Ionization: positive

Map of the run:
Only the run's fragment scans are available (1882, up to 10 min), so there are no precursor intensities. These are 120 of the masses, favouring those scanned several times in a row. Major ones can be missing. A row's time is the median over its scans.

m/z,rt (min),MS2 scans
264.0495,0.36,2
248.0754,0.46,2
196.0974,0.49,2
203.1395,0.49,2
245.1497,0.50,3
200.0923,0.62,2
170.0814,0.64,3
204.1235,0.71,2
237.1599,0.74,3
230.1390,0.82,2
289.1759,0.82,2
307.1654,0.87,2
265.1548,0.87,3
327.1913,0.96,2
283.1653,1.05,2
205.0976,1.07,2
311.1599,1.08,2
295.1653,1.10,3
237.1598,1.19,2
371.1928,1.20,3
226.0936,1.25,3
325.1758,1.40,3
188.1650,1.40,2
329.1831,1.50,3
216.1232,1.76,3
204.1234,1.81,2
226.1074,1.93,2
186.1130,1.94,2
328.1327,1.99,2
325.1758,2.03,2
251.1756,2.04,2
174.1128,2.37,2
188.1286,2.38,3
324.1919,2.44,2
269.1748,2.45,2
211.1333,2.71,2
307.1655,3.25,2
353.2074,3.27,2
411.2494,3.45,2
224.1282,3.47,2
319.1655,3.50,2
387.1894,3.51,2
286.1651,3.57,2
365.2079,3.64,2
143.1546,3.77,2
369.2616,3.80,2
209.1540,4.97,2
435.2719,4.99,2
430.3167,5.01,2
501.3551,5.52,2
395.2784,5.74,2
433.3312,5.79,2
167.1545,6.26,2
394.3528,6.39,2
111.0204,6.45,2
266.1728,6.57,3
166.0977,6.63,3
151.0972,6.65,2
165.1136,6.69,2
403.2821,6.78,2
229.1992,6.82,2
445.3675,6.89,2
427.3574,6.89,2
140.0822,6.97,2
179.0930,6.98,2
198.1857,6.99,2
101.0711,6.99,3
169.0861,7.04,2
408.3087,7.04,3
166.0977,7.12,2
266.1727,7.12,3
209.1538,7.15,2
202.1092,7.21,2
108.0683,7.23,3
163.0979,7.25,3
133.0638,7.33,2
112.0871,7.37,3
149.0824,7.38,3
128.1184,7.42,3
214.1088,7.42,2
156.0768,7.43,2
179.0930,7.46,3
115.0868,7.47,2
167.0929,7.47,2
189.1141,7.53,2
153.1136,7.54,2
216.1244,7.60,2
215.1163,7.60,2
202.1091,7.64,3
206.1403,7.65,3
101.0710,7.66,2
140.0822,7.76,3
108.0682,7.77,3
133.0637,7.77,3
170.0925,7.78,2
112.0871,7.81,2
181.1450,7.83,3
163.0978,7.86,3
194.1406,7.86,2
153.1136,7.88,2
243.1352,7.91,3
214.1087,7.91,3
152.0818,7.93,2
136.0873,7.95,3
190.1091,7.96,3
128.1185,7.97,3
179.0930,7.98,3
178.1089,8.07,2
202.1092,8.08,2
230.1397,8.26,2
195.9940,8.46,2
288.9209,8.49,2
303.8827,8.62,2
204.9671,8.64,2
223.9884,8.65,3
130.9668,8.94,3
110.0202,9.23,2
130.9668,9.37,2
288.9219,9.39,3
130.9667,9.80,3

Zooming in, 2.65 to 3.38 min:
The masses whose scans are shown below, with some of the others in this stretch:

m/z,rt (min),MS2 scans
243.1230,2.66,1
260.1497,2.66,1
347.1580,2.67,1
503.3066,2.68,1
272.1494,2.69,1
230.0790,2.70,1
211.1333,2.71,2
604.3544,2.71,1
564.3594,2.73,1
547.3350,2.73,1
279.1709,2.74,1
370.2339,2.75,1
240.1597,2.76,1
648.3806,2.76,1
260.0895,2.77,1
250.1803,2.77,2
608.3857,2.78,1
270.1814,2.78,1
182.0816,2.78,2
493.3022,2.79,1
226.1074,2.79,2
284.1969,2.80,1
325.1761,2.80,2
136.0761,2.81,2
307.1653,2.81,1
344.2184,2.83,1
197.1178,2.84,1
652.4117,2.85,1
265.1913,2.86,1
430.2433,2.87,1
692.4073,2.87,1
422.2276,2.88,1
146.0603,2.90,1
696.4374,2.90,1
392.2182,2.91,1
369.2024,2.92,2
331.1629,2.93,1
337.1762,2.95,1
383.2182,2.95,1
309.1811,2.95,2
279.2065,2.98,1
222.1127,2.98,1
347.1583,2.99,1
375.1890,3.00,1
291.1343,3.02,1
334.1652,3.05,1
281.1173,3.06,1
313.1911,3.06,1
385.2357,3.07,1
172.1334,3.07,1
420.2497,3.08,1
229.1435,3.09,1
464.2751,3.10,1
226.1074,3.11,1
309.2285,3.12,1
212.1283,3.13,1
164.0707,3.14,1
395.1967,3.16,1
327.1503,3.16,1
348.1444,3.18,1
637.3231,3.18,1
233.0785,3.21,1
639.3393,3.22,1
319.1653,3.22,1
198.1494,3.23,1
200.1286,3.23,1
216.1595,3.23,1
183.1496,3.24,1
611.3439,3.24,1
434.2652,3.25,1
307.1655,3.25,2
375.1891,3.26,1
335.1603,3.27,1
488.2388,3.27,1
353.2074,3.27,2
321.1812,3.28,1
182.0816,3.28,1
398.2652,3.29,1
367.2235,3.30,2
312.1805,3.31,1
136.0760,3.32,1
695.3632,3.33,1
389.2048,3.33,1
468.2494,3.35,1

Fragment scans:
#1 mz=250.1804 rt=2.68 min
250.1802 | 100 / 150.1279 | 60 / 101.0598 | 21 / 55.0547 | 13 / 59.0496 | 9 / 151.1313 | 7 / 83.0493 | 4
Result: The ion is C15H24NO2+.
Peak assignments:
  250.1802: precursor
  150.1279: C10H16N+
  101.0598: C5H9O2+
  83.0493: C5H7O+
  59.0496: C3H7O+
  55.0547: C4H7+

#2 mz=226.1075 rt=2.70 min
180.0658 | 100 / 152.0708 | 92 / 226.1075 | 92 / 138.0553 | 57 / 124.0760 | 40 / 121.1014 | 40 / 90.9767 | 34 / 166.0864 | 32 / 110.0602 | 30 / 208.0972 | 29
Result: Best ion formula, uncertain: C11H16NO4+.
Peak assignments:
  226.1075: precursor
  208.0972: C11H14NO3+ loss of H2O
  180.0658: C9H10NO3+ loss of C2H6O
  166.0864: C9H12NO2+ loss of C2H4O2
  152.0708: C8H10NO2+ loss of C3H6O2
  138.0553: C7H8NO2+ loss of C4H8O2
  124.0760: C7H10NO+
  121.1014: C9H13+
  110.0602: C6H8NO+

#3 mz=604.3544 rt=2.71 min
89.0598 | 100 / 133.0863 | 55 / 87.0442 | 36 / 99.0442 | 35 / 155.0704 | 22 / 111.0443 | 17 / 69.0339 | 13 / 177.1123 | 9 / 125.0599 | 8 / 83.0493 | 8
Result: Likely formula C26H50O14 ([M+NH4]+, ion C26H54NO14+).
Peak assignments:
  177.1123: C8H17O4+
  155.0704: C8H11O3+
  133.0863: C6H13O3+
  125.0599: C7H9O2+
  111.0443: C6H7O2+
  99.0442: C5H7O2+
  89.0598: C4H9O2+
  87.0442: C4H7O2+
  83.0493: C5H7O+
  69.0339: C4H5O+

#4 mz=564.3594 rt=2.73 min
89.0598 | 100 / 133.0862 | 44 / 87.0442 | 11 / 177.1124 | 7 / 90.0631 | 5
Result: C24H50O13, [M+NH4]+: dodecaethylene glycol or an isomer (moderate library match). O(CCOCCO)CCOCCOCCOCCOCCOCCOCCOCCOCCOCCO.
Peak assignments:
  177.1124: C8H17O4+
  133.0862: C6H13O3+
  89.0598: C4H9O2+
  87.0442: C4H7O2+

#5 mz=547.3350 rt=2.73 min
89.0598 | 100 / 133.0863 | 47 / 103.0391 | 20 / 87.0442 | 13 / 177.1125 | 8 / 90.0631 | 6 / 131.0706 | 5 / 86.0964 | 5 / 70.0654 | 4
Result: Appears at about the same time as scan 4, and the two masses fit one molecule, C24H50O13, as [M+NH4]+ there and [M+H]+ here. Likely dodecaethylene glycol, OCCOCCOCCOCCOCCOCCOCCOCCOCCOCCOCCOCCO (C24H50O13, [M+H]+). Likely class: Organooxygen compounds.
Peak assignments:
  177.1125: C8H17O4+
  133.0863: C6H13O3+
  131.0706: C6H11O3+
  103.0391: C4H7O3+
  89.0598: C4H9O2+
  87.0442: C4H7O2+
Structure candidates for C24H50O13 [M+H]+, most likely first:
  dodecaethylene glycol, OCCOCCOCCOCCOCCOCCOCCOCCOCCOCCOCCOCCO 81%
  not listed 19%

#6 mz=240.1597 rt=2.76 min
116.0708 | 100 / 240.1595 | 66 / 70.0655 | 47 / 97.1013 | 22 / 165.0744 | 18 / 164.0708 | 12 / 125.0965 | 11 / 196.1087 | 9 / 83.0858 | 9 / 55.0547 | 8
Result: Likely formula C13H21NO3 ([M+H]+, ion C13H22NO3+).
Peak assignments:
  240.1595: precursor
  125.0965: C8H13O+
  116.0708: C5H10NO2+
  97.1013: C7H13+
  83.0858: C6H11+
  70.0655: C4H8N+
  55.0547: C4H7+

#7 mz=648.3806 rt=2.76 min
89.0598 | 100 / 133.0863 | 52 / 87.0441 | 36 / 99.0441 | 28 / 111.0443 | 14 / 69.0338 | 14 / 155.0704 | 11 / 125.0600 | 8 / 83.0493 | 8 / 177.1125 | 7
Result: Likely formula C28H54O15 ([M+NH4]+, ion C28H58NO15+).
Peak assignments:
  177.1125: C8H17O4+
  155.0704: C8H11O3+
  133.0863: C6H13O3+
  125.0600: C7H9O2+
  111.0443: C6H7O2+
  99.0441: C5H7O2+
  89.0598: C4H9O2+
  87.0441: C4H7O2+
  83.0493: C5H7O+
  69.0338: C4H5O+
Structure candidates for C28H54O15 [M+NH4]+, most likely first:
  OCCOCCOCCOCCOCCOCCOC1COC2C(OCCOCCOCCOCCOCCO)COC12 (in silico) 14%
  not listed 86%

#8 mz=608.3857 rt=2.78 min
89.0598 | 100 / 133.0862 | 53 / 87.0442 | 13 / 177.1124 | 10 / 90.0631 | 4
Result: Formula C26H54O14, ion [M+NH4]+. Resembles HO-PEG13-OH (OCCOCCOCCOCCOCCOCCOCCOCCOCCOCCOCCOCCOCCO) but not peak for peak; possibly an isomer.
Peak assignments:
  177.1124: C8H17O4+
  133.0862: C6H13O3+
  89.0598: C4H9O2+
  87.0442: C4H7O2+

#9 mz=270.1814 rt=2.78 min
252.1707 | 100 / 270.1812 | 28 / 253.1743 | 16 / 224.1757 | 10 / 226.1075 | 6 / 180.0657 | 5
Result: Likely formula C13H23N3O3 ([M+H]+, ion C13H24N3O3+).
Peak assignments:
  270.1812: precursor
  252.1707: C13H22N3O2+ loss of H2O
  224.1757: C12H22N3O+ loss of CH2O2

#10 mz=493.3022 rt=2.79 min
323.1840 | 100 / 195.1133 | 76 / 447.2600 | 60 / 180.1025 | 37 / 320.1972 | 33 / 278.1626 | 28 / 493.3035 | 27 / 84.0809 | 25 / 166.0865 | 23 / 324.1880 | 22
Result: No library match. Candidate ion formulas, none certain: C25H41N4O6+, score 0.11. Precursor loses C2H6O to 447.2600. By mass alone: 84.0809 C5H10N+. Possible markers: 84.0809 (lysine or pipecolate immonium).

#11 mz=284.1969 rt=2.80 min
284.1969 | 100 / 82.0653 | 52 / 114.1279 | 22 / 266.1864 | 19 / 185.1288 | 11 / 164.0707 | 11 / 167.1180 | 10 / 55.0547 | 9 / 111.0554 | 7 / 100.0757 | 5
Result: Best ion formula, uncertain: C14H26N3O3+.
Peak assignments:
  284.1969: precursor
  266.1864: C14H24N3O2+ loss of H2O
  185.1288: C9H17N2O2+ loss of C5H9NO
  167.1180: C9H15N2O+
  114.1279: C7H16N+
  111.0554: C5H7N2O+
  100.0757: C5H10NO+
  82.0653: C5H8N+
  55.0547: C4H7+

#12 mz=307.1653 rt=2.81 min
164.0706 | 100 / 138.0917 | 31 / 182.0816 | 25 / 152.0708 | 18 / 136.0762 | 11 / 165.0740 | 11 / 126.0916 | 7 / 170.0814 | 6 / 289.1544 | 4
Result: The ion is C16H23N2O4+.
Peak assignments:
  289.1544: C16H21N2O3+ loss of H2O
  182.0816: C9H12NO3+
  170.0814: C8H12NO3+
  164.0706: C9H10NO2+
  152.0708: C8H10NO2+
  138.0917: C8H12NO+
  136.0762: C8H10NO+
  126.0916: C7H12NO+

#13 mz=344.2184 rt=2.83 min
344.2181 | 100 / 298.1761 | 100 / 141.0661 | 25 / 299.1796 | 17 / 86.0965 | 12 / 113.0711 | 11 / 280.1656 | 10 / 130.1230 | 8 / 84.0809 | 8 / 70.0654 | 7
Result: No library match. Candidate ion formulas, none certain: C16H30N3O5+, score 0.44. Precursor loses C2H6O to 298.1761. By mass alone: 141.0661 C6H9N2O2+, 130.1230 C7H16NO+, 113.0711 C5H9N2O+, 86.0965 C5H12N+, 84.0809 C5H10N+, 70.0654 C4H8N+.

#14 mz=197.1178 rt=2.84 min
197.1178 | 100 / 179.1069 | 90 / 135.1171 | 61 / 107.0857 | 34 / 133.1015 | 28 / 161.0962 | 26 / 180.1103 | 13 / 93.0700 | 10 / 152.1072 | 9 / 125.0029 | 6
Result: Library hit: Loliolide; C11H16O3; [M+H]+; CC1(C)CC(O)CC2(C)OC(=O)C=C12.
Peak assignments:
  197.1178: precursor
  179.1069: C11H15O2+ loss of H2O
  161.0962: C11H13O+ loss of 2 H2O
  135.1171: C10H15+ loss of CH2O3
  133.1015: C10H13+ loss of CH2O2 + H2O
  107.0857: C8H11+ loss of C3H6O3
  93.0700: C7H9+

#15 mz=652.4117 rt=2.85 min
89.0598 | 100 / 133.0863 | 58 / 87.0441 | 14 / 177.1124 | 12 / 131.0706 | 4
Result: Tentative: HO-PEG14-OH (C28H58O15, [M+NH4]+), OCCOCCOCCOCCOCCOCCOCCOCCOCCOCCOCCOCCOCCOCCO, or a close isomer.
Peak assignments:
  177.1124: C8H17O4+
  133.0863: C6H13O3+
  131.0706: C6H11O3+
  89.0598: C4H9O2+
  87.0441: C4H7O2+

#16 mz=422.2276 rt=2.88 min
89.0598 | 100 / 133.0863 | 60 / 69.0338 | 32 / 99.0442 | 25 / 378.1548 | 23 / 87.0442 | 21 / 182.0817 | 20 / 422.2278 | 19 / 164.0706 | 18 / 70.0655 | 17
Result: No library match. No confident formula. By mass alone: 133.0863 C6H13O3+, 99.0442 C5H7O2+, 89.0598 C4H9O2+, 87.0442 C4H7O2+, 70.0655 C4H8N+, 69.0338 C4H5O+. Possible markers: 133.0863 (polyethylene glycol unit), 89.0598 (polyethylene glycol unit), 70.0655 (proline immonium).

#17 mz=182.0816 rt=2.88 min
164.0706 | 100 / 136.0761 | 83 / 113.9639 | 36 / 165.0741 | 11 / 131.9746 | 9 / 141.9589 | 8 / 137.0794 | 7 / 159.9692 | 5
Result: Likely formula C9H11NO3 ([M+H]+, ion C9H12NO3+).
Peak assignments:
  164.0706: C9H10NO2+ loss of H2O
  136.0761: C8H10NO+ loss of CH2O2

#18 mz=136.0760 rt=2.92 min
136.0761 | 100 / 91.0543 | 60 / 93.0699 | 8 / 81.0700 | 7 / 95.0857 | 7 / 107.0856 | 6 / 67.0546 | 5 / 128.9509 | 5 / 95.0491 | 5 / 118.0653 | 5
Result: The ion is C8H10NO+.
Peak assignments:
  136.0761: precursor
  118.0653: C8H8N+ loss of H2O
  95.0491: C6H7O+ loss of C2H3N
  93.0699: C7H9+ loss of HNCO
  91.0543: C7H7+ loss of CH3NO
  81.0700: C6H9+ loss of C2HNO
  67.0546: C5H7+ loss of C3H3NO

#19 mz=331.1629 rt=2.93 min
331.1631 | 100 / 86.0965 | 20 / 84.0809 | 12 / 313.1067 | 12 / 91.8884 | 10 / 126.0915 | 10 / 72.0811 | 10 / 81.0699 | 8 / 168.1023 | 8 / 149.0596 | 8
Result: Likely formula C16H24N2O4 ([M+Na]+, ion C16H24N2NaO4+). A better scan would help confirm this.
Peak assignments:
  331.1631: precursor
  168.1023: C9H14NO2+
  149.0596: C9H9O2+
  126.0915: C7H12NO+
  86.0965: C5H12N+
  84.0809: C5H10N+
  81.0699: C6H9+
  72.0811: C4H10N+

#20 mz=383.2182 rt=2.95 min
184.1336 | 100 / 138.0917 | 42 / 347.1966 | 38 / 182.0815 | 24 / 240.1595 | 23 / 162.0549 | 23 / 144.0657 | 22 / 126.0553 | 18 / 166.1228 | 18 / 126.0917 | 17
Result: Best ion formula, uncertain: C19H31N2O6+.
Peak assignments:
  347.1966: C19H27N2O4+ loss of 2 H2O
  240.1595: C13H22NO3+
  184.1336: C10H18NO2+
  182.0815: C9H12NO3+
  166.1228: C10H16NO+
  162.0549: C9H8NO2+
  144.0657: C6H10NO3+
  138.0917: C8H12NO+
  126.0917: C7H12NO+
  126.0553: C6H8NO2+

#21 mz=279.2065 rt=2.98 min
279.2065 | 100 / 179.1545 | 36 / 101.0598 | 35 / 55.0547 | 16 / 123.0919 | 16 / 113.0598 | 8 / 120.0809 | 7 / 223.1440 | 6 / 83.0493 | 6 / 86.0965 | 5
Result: Best ion formula, uncertain: C16H27N2O2+.
Peak assignments:
  279.2065: precursor
  223.1440: C12H19N2O2+ loss of C4H8
  179.1545: C11H19N2+
  123.0919: C7H11N2+
  120.0809: C8H10N+
  113.0598: C6H9O2+
  101.0598: C5H9O2+
  86.0965: C5H12N+
  83.0493: C5H7O+
  55.0547: C4H7+

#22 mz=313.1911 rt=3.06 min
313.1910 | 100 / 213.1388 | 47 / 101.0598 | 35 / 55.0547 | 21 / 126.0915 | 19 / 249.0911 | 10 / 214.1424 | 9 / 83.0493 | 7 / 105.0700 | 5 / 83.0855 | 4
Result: Best ion formula, uncertain: C19H25N2O2+.
Peak assignments:
  313.1910: precursor
  213.1388: C14H17N2+
  126.0915: C7H12NO+
  105.0700: C8H9+
  101.0598: C5H9O2+
  83.0855: C6H11+
  83.0493: C5H7O+
  55.0547: C4H7+

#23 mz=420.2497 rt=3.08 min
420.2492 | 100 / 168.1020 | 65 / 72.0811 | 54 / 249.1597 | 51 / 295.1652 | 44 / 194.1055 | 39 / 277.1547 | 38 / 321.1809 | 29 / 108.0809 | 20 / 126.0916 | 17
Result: The ion is C22H34N3O5+.
Peak assignments:
  420.2492: precursor
  321.1809: C17H25N2O4+ loss of C5H9NO
  295.1652: C15H23N2O4+
  277.1547: C15H21N2O3+
  249.1597: C14H21N2O2+
  194.1055: C10H14N2O2+•
  168.1020: C9H14NO2+
  126.0916: C7H12NO+
  108.0809: C7H10N+
  72.0811: C4H10N+

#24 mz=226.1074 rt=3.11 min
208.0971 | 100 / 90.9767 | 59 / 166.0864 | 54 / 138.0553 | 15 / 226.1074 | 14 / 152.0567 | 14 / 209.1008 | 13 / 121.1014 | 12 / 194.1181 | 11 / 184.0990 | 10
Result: Likely formula C11H15NO4 ([M+H]+, ion C11H16NO4+).
Peak assignments:
  226.1074: precursor
  208.0971: C11H14NO3+ loss of H2O
  166.0864: C9H12NO2+ loss of C2H4O2
  138.0553: C7H8NO2+ loss of C4H8O2
  121.1014: C9H13+

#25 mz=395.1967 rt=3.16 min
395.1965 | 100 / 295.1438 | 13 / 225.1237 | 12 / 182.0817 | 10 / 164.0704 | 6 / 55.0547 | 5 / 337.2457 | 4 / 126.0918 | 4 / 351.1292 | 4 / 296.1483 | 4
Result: Likely formula C23H26N2O4 ([M+H]+, ion C23H27N2O4+).
Peak assignments:
  395.1965: precursor
  295.1438: C18H19N2O2+
  225.1237: C11H17N2O3+
  182.0817: C9H12NO3+
  164.0704: C9H10NO2+
  126.0918: C7H12NO+
  55.0547: C4H7+
Structure candidates for C23H26N2O4 [M+H]+, most likely first:
  CC(C)(C)C#Cc1ccc2c(c1)CCn1c-2cc(OCC2COCCO2)nc1=O 8%
  CCCCC#Cc1ccc2c(c1)CCn1c-2cc(OCC2COCCO2)nc1=O 6%
  not listed 86%

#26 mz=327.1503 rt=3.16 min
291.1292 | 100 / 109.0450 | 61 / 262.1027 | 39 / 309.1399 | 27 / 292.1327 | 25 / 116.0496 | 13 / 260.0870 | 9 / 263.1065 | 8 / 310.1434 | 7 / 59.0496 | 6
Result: [M+H]+ of C19H19FN2O2; a weak lead is N#Cc1ccc2c(c1)COC2(CCCNCO)c1ccc(F)cc1 or something close to it. Likely class: Benzene and substituted derivatives.
Peak assignments:
  309.1399: C19H18FN2O+ loss of H2O
  291.1292: C19H16FN2+ loss of 2 H2O
  262.1027: C18H13FN+
  260.0870: C18H11FN+
  116.0496: C8H6N+
  109.0450: C7H6F+
  59.0496: C3H7O+
Structure candidates for C19H19FN2O2 [M+H]+, most likely first:
  N#Cc1ccc2c(c1)COC2(CCCNCO)c1ccc(F)cc1 32%
  CN(O)CCCC1(c2ccc(F)cc2)OCc2cc(C#N)ccc21 (in silico) 6%
  not listed 62%

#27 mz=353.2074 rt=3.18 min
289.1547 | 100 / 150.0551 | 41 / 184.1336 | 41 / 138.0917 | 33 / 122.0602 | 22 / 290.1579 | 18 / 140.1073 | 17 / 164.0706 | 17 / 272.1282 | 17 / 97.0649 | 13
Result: Best ion formula, uncertain: C18H29N2O5+.
Peak assignments:
  289.1547: C16H21N2O3+
  272.1282: C16H18NO3+
  184.1336: C10H18NO2+
  164.0706: C9H10NO2+
  150.0551: C8H8NO2+
  140.1073: C8H14NO+
  138.0917: C8H12NO+
  122.0602: C7H8NO+
  97.0649: C6H9O+

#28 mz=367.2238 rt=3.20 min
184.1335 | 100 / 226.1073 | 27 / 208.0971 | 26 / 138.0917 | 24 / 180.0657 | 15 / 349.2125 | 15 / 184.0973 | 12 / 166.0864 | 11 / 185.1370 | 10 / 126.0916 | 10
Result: Formula C19H30N2O5 ([M+H]+), rings plus double bonds: 6. No structure assigned.
Peak assignments:
  349.2125: C19H29N2O4+ loss of H2O
  226.1073: C11H16NO4+
  208.0971: C11H14NO3+
  184.1335: C10H18NO2+
  184.0973: C9H14NO3+
  180.0657: C9H10NO3+
  166.0864: C9H12NO2+
  138.0917: C8H12NO+
  126.0916: C7H12NO+

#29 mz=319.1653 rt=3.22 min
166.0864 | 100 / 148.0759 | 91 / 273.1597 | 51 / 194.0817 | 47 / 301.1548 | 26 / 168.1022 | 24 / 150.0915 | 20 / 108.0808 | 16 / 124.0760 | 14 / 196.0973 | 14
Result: The ion is C17H23N2O4+.
Peak assignments:
  301.1548: C17H21N2O3+ loss of H2O
  273.1597: C16H21N2O2+ loss of CH2O2
  196.0973: C10H14NO3+
  194.0817: C10H12NO3+
  168.1022: C9H14NO2+
  166.0864: C9H12NO2+
  150.0915: C9H12NO+
  148.0759: C9H10NO+
  124.0760: C7H10NO+
  108.0808: C7H10N+

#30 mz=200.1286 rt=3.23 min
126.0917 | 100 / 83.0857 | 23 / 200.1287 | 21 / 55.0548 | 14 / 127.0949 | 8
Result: Likely formula C10H17NO3 ([M+H]+, ion C10H18NO3+).
Peak assignments:
  200.1287: precursor
  126.0917: C7H12NO+ loss of C3H6O2
  83.0857: C6H11+
  55.0548: C4H7+

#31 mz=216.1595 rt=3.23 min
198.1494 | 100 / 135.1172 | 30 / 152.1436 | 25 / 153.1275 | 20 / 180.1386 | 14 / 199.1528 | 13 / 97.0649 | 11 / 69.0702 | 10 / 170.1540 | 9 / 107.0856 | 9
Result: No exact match. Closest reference: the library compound, CCCC(C)CC(CN)CC(=O)O ([M+H]+ 188.1645), shifted by +27.9949 (+CO). Formula C11H21NO3, [M+H]+. The formula is firmer than the structure.
Peak assignments:
  198.1494: C11H20NO2+ loss of H2O
  180.1386: C11H18NO+ loss of 2 H2O
  170.1540: C10H20NO+ loss of CH2O2
  153.1275: C10H17O+ loss of CH5NO2
  152.1436: C10H18N+ loss of CH2O2 + H2O
  135.1172: C10H15+
  107.0856: C8H11+
  97.0649: C6H9O+
  69.0702: C5H9+

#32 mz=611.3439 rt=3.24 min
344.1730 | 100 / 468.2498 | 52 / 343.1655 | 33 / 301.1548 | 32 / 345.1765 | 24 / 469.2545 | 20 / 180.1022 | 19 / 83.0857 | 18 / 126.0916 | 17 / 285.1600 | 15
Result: Likely formula C33H46N4O7 ([M+H]+, ion C33H47N4O7+). Likely class: Tetrapyrroles and derivatives.
Peak assignments:
  468.2498: C26H34N3O5+
  344.1730: C19H24N2O4+•
  343.1655: C19H23N2O4+
  301.1548: C17H21N2O3+
  285.1600: C17H21N2O2+
  180.1022: C10H14NO2+
  126.0916: C7H12NO+
  83.0857: C6H11+

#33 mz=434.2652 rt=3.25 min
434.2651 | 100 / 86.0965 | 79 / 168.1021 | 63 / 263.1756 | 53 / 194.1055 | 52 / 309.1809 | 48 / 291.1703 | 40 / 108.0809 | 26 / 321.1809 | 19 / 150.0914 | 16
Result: The ion is C23H36N3O5+.
Peak assignments:
  434.2651: precursor
  321.1809: C17H25N2O4+
  309.1809: C16H25N2O4+
  291.1703: C16H23N2O3+
  263.1756: C15H23N2O2+
  194.1055: C10H14N2O2+•
  168.1021: C9H14NO2+
  150.0914: C9H12NO+
  108.0809: C7H10N+
  86.0965: C5H12N+

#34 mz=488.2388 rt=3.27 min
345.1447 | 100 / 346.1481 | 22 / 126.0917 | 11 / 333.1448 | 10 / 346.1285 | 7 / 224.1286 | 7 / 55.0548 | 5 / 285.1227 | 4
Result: The ion is C25H34N3O7+.
Peak assignments:
  346.1285: C18H20NO6+
  345.1447: C18H21N2O5+
  333.1448: C17H21N2O5+
  285.1227: C16H17N2O3+
  224.1286: C12H18NO3+
  126.0917: C7H12NO+
  55.0548: C4H7+

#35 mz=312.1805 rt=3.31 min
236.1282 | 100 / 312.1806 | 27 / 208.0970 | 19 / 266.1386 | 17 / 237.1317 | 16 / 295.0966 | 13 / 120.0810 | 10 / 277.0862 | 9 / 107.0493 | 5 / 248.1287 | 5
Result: Best ion formula, uncertain: C16H26NO5+.
Peak assignments:
  312.1806: precursor
  266.1386: C14H20NO4+ loss of C2H6O
  248.1287: C14H18NO3+
  236.1282: C13H18NO3+ loss of C3H8O2
  208.0970: C11H14NO3+
  120.0810: C8H10N+
  107.0493: C7H7O+
Structure candidates for C16H25NO5 [M+H]+, most likely first:
  1-[9-(2-methoxyethoxy)-6-oxononyl]pyrrole-2,5-dione, COCCOCCCC(=O)CCCCCN1C(=O)C=CC1=O 19%
  not listed 81%

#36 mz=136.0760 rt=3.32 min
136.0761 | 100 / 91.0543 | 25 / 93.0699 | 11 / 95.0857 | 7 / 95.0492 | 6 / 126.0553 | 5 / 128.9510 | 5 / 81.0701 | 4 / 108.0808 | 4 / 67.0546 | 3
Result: The ion is C8H10NO+.
Peak assignments:
  136.0761: precursor
  108.0808: C7H10N+ loss of CO
  95.0492: C6H7O+ loss of C2H3N
  93.0699: C7H9+ loss of HNCO
  91.0543: C7H7+ loss of CH3NO
  81.0701: C6H9+ loss of C2HNO
  67.0546: C5H7+ loss of C3H3NO

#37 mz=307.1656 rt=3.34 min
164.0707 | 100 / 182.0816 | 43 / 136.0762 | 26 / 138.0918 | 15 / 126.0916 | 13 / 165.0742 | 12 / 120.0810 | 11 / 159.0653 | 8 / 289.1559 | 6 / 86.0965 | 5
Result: Best ion formula, uncertain: C16H23N2O4+. This ion alone may not settle the call.
Peak assignments:
  289.1559: C16H21N2O3+ loss of H2O
  182.0816: C9H12NO3+
  164.0707: C9H10NO2+
  159.0653: C7H11O4+
  138.0918: C8H12NO+
  136.0762: C8H10NO+
  126.0916: C7H12NO+
  120.0810: C8H10N+
  86.0965: C5H12N+

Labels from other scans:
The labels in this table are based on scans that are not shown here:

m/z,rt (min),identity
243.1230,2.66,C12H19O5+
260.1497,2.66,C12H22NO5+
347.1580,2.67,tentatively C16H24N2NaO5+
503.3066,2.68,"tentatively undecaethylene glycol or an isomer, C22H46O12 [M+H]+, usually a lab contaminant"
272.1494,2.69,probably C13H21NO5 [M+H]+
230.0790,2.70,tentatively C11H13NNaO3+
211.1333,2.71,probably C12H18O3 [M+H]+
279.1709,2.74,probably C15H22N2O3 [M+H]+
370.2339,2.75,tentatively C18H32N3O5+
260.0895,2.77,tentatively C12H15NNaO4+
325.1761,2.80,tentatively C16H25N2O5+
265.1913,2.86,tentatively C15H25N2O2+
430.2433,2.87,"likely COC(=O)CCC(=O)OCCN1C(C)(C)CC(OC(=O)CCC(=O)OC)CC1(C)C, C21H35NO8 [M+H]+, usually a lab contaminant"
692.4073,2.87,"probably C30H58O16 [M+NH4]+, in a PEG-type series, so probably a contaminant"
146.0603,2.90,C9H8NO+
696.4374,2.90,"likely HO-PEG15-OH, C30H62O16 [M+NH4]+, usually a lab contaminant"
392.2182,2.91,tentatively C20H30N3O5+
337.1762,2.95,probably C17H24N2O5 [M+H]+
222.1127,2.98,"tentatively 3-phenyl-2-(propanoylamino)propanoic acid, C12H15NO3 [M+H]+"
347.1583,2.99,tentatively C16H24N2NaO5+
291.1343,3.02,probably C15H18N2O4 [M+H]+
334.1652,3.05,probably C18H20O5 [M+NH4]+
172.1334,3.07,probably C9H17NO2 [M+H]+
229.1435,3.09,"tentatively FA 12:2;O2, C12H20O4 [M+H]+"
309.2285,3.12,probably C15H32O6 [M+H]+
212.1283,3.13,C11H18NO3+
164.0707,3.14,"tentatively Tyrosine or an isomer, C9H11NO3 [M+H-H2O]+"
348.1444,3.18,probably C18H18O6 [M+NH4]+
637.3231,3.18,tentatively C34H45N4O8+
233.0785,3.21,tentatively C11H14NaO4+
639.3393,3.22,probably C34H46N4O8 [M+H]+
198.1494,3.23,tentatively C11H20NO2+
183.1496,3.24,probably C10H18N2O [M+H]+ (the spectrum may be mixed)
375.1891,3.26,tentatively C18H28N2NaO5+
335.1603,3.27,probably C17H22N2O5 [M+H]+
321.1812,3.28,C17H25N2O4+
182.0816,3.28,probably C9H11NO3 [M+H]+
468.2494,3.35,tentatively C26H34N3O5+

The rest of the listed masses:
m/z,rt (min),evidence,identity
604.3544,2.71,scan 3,"probably C26H50O14 [M+NH4]+, in a PEG-type series, so probably a contaminant"
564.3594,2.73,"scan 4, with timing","probably [M+NH4]+ of the molecule that gives 547.3350 (likely dodecaethylene glycol), usually a lab contaminant"
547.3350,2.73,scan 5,"likely dodecaethylene glycol, C24H50O13 [M+H]+, usually a lab contaminant"
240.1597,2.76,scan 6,probably C13H21NO3 [M+H]+
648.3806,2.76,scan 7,"probably C28H54O15 [M+NH4]+, in a PEG-type series, so probably a contaminant"
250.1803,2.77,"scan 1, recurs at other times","C15H24NO2+ (perhaps background, or a peak's tail)"
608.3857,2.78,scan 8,"tentatively HO-PEG13-OH or an isomer, C26H54O14 [M+NH4]+, usually a lab contaminant"
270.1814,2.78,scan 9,probably C13H23N3O3 [M+H]+
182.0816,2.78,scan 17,probably C9H11NO3 [M+H]+
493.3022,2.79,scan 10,unknown
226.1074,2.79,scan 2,tentatively C11H16NO4+
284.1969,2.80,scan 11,tentatively C14H26N3O3+
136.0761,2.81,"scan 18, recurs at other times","C8H10NO+ (perhaps background, or a peak's tail)"
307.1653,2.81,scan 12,C16H23N2O4+
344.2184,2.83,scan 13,unknown
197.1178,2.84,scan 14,"putatively Loliolide, C11H16O3 [M+H]+"
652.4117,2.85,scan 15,"tentatively HO-PEG14-OH or an isomer, C28H58O15 [M+NH4]+, usually a lab contaminant"
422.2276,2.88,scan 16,unknown
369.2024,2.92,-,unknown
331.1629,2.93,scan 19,probably C16H24N2O4 [M+Na]+
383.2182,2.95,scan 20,tentatively C19H31N2O6+
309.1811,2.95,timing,probably [M+H]+ of the molecule that gives 331.1629 (C16H24N2O4)
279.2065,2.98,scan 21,tentatively C16H27N2O2+
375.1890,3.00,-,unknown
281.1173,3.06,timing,probably [M+H-2H2O]+ of the molecule that gives 334.1652 (C18H20O5)
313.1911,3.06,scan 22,tentatively C19H25N2O2+
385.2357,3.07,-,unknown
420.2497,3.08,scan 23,C22H34N3O5+
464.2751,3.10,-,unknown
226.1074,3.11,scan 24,probably C11H15NO4 [M+H]+
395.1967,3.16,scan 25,probably C23H26N2O4 [M+H]+
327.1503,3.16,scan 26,"tentatively N#Cc1ccc2c(c1)COC2(CCCNCO)c1ccc(F)cc1 or an isomer, C19H19FN2O2 [M+H]+"
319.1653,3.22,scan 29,C17H23N2O4+
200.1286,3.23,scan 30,probably C10H17NO3 [M+H]+
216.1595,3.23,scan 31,probably C11H21NO3 [M+H]+
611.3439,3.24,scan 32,probably C33H46N4O7 [M+H]+
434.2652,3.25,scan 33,C23H36N3O5+
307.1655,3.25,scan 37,tentatively C16H23N2O4+
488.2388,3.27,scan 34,C25H34N3O7+
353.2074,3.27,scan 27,tentatively C18H29N2O5+
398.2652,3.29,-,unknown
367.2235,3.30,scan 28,probably C19H30N2O5 [M+H]+
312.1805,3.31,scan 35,tentatively C16H26NO5+
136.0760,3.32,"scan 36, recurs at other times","C8H10NO+ (perhaps background, or a peak's tail)"
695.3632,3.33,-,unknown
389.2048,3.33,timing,probably [M+Na]+ of the molecule that gives 367.2235 (C19H30N2O5)

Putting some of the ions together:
- At 2.73 min, 2 masses probably come from one molecule, likely dodecaethylene glycol (C24H50O13), usually a lab contaminant: 547.3350 [M+H]+ and 564.3594 [M+NH4]+.
- At 2.93 min, 2 masses probably come from one molecule, C16H24N2O4: 331.1629 [M+Na]+ and 309.1811 [M+H]+.
- At 3.05 min, 2 masses probably come from one molecule, C18H20O5: 334.1652 [M+NH4]+ and 281.1173 [M+H-2H2O]+.
- At 3.30 min, 2 masses probably come from one molecule, C19H30N2O5: 367.2235 [M+H]+ and 389.2048 [M+Na]+.